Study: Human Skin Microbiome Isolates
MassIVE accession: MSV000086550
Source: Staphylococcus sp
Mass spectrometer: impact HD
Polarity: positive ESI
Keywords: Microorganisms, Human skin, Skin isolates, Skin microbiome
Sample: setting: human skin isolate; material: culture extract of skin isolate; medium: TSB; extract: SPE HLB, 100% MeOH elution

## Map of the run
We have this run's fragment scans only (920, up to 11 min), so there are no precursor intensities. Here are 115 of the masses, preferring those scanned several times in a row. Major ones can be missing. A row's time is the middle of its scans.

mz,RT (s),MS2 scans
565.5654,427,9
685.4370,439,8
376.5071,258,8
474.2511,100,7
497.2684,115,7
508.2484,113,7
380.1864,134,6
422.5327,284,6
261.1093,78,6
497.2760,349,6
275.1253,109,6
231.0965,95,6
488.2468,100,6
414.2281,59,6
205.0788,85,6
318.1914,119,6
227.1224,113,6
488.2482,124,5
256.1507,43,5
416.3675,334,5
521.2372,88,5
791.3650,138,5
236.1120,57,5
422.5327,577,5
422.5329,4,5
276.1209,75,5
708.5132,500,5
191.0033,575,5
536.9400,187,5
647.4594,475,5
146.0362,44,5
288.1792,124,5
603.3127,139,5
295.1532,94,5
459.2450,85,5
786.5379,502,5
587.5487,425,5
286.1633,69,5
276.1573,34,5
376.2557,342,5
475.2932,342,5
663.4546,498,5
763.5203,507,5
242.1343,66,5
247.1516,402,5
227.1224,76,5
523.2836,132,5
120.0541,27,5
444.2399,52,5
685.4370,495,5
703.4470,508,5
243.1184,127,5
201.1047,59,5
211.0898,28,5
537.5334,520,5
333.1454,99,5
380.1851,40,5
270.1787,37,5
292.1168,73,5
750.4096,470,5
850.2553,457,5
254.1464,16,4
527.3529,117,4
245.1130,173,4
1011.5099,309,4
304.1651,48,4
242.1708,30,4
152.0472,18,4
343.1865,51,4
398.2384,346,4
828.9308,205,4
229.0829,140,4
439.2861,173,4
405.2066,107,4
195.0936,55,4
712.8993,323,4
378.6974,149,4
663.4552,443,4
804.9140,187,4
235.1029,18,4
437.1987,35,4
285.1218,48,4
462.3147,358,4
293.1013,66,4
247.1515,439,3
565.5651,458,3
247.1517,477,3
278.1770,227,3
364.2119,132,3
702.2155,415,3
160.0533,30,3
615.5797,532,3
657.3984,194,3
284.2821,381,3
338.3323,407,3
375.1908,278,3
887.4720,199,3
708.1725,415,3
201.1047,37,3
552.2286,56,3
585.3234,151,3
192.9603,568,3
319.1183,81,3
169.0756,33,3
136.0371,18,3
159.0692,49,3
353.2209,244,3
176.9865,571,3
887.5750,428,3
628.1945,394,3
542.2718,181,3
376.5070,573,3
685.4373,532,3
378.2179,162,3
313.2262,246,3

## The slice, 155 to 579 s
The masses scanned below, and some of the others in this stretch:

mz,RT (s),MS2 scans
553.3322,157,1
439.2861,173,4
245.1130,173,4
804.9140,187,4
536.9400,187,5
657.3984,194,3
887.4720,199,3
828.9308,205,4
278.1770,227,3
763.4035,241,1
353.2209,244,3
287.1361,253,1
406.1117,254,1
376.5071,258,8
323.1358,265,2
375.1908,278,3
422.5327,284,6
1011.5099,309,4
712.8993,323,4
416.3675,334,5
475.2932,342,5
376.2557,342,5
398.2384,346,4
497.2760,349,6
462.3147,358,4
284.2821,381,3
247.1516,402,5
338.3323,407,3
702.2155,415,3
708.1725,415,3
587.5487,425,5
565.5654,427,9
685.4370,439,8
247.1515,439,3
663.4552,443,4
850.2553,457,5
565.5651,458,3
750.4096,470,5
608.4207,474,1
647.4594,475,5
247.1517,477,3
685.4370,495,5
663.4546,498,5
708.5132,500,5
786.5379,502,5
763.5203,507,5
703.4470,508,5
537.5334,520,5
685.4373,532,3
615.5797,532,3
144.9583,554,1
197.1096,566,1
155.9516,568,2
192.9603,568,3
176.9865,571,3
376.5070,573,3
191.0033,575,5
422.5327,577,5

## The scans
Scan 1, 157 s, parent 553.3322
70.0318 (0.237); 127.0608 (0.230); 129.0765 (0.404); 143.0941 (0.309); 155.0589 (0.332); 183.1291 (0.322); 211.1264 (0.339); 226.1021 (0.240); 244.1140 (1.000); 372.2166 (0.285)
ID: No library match. No confident formula.

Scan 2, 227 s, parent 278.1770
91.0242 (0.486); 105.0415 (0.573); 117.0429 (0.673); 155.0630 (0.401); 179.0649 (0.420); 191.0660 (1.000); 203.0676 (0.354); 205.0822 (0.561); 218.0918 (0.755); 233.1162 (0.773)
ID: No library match. No confident formula.

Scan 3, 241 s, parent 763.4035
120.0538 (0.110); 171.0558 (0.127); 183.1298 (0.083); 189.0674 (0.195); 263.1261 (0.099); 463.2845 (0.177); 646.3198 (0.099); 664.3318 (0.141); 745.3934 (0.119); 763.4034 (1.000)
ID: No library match. No confident formula. Losses from the precursor: H2O to 745.3934.

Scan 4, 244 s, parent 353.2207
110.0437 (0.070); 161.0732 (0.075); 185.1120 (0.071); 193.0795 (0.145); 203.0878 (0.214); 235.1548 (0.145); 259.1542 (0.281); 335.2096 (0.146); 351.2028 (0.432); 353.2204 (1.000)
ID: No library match. No confident formula. Losses from the precursor: H2O to 335.2096.

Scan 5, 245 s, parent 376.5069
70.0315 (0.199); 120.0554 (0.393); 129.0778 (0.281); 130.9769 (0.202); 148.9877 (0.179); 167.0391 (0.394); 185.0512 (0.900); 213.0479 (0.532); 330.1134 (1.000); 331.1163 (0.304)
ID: Likely inorganic or metal-containing ion. A better scan would help confirm this.

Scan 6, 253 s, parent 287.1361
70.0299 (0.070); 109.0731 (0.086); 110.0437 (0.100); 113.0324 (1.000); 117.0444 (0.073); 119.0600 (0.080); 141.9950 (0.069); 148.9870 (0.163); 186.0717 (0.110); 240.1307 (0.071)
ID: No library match. No confident formula. Small ions: 119.0600 C7H7N2+, 117.0444 C7H5N2+.

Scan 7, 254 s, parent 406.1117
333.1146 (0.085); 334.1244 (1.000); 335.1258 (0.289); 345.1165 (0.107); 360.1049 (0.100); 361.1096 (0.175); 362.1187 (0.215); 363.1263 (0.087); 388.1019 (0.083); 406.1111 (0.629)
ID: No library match. No confident formula.

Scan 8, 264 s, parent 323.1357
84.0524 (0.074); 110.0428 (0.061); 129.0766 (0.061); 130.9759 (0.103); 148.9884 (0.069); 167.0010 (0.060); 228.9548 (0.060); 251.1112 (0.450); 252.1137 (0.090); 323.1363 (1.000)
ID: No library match. No confident formula.

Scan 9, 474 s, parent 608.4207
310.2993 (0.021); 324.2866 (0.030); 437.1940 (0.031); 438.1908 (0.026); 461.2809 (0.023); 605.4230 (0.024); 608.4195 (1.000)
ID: Ion formula probably C31H64NO6P2+. A better scan would help confirm this.

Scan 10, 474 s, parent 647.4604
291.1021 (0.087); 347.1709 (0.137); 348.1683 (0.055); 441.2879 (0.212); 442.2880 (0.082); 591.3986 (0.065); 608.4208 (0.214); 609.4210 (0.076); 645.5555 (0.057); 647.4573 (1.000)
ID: Ion formula probably C42H64O3P+. This spectrum alone may not be enough to confirm it.

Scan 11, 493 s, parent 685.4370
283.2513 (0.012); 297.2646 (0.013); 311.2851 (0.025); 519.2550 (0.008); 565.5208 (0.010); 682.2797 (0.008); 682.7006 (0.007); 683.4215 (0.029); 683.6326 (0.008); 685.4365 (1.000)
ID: Composition C42H63NaO4P+; not identified further. Another ion of the same compound would help confirm this.

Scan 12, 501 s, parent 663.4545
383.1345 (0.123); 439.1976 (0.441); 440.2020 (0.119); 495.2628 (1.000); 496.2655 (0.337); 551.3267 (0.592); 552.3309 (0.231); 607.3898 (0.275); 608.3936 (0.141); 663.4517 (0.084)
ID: [M+H]+ of Tris(2,4-di-tert-butylphenyl)phosphate (C42H63O4P); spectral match. CC(C)(C)c1ccc(OP(=O)(Oc2ccc(C(C)(C)C)cc2C(C)(C)C)Oc2ccc(C(C)(C)C)cc2C(C)(C)C)c(C(C)(C)C)c1. Compound class: Organic acids and derivatives > Organic phosphoric acids and derivatives.
Fragment ions: 551.3267 C34H48O4P+; 607.3898 C38H56O4P+; 663.4517 C42H64O4P+ (precursor)

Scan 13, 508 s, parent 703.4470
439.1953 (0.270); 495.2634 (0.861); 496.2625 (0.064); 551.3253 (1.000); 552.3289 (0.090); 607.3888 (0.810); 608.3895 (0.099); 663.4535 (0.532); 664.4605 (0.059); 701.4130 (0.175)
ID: Ion formula probably C42H65NaO5P+.
Fragment ions: 495.2634 C28H41NaO4P+; 551.3253 C32H49NaO4P+; 607.3888 C36H57NaO4P+

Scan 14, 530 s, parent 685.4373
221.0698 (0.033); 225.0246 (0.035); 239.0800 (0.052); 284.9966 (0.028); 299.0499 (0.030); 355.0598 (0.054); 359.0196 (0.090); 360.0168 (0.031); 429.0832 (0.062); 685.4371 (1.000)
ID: Ion formula probably C42H63NaO4P+. Another ion of the same compound would help confirm this.

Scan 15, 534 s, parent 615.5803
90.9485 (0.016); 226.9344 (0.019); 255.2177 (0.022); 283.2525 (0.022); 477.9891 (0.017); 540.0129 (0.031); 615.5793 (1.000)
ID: Ion formula probably C38H76N2NaO2+. A better scan would help confirm this.

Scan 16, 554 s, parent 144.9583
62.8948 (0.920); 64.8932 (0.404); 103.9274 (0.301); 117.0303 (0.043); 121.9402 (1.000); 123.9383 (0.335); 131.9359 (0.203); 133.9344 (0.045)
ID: Likely inorganic or metal-containing ion.

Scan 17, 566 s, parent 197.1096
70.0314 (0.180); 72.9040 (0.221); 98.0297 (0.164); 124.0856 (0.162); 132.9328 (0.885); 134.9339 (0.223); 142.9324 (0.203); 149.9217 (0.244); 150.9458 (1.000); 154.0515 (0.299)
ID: Likely inorganic or metal-containing ion.

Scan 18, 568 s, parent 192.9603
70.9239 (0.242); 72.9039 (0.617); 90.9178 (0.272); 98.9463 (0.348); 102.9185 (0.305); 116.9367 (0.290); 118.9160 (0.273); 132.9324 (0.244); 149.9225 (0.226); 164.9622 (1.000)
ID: Likely inorganic or metal-containing ion.

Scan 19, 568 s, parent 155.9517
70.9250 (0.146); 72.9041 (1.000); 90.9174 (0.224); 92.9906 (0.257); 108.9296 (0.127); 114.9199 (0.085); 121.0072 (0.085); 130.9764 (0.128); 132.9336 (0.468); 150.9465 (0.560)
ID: Likely inorganic or metal-containing ion.

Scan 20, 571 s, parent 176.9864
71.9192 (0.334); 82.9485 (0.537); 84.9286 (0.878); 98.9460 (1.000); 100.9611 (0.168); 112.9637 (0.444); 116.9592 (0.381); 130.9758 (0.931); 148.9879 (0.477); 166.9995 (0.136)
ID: Likely inorganic or metal-containing ion.

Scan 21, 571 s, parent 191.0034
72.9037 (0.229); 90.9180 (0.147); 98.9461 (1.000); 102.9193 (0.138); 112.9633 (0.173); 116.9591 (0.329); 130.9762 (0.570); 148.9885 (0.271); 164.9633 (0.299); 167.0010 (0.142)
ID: Likely inorganic or metal-containing ion.

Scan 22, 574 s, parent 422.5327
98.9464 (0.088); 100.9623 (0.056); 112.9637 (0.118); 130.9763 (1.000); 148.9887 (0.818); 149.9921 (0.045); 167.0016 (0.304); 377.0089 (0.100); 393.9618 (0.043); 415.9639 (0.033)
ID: Likely inorganic or metal-containing ion.

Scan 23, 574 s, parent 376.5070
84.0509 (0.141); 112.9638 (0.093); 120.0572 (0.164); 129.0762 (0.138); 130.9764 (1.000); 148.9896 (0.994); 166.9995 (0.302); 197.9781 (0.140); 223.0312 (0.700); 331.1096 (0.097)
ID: Likely inorganic or metal-containing ion. A better scan would help confirm this.

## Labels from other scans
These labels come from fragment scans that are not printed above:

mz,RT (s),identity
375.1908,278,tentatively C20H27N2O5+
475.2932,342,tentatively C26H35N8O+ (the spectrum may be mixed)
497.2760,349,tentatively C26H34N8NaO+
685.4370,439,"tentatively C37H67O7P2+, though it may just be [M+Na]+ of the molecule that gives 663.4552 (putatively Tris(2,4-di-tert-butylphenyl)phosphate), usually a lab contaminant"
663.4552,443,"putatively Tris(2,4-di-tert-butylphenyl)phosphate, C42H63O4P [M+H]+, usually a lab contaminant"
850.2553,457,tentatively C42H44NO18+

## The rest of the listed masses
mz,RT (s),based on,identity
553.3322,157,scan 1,no label
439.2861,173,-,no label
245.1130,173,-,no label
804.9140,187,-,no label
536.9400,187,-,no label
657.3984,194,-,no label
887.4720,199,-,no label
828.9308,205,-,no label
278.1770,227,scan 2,no label
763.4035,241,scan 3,no label
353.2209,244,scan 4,no label
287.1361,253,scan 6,no label
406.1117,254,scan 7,no label
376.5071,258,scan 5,probably an inorganic or metal-containing ion
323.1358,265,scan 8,no label
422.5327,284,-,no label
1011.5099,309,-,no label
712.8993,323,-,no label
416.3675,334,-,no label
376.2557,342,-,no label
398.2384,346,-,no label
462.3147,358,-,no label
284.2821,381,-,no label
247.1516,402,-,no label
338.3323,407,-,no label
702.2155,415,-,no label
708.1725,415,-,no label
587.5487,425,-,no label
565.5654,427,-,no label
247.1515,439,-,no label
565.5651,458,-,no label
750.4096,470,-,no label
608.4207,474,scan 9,tentatively C31H64NO6P2+
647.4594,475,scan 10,tentatively C42H64O3P+
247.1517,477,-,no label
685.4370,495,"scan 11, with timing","probably [M+Na]+ of the molecule that gives 663.4546 (putatively Tris(2,4-di-tert-butylphenyl)phosphate), usually a lab contaminant"
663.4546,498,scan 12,"putatively Tris(2,4-di-tert-butylphenyl)phosphate, C42H63O4P [M+H]+, usually a lab contaminant"
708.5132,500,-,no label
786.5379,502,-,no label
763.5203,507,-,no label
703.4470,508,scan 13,tentatively C42H65NaO5P+
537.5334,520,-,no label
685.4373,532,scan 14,tentatively C42H63NaO4P+
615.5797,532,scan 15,tentatively C38H76N2NaO2+
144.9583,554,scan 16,probably an inorganic or metal-containing ion
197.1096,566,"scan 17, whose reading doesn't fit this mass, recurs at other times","no label (perhaps background, or a peak's tail)"
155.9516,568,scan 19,probably an inorganic or metal-containing ion
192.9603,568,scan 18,probably an inorganic or metal-containing ion
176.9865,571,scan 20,probably an inorganic or metal-containing ion
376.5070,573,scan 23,probably an inorganic or metal-containing ion
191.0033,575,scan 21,probably an inorganic or metal-containing ion
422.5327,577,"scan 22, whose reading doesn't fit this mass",no label

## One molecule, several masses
- At 498 s, 2 masses probably come from one molecule, putatively Tris(2,4-di-tert-butylphenyl)phosphate (C42H63O4P), usually a lab contaminant: 663.4546 [M+H]+ and 685.4370 [M+Na]+.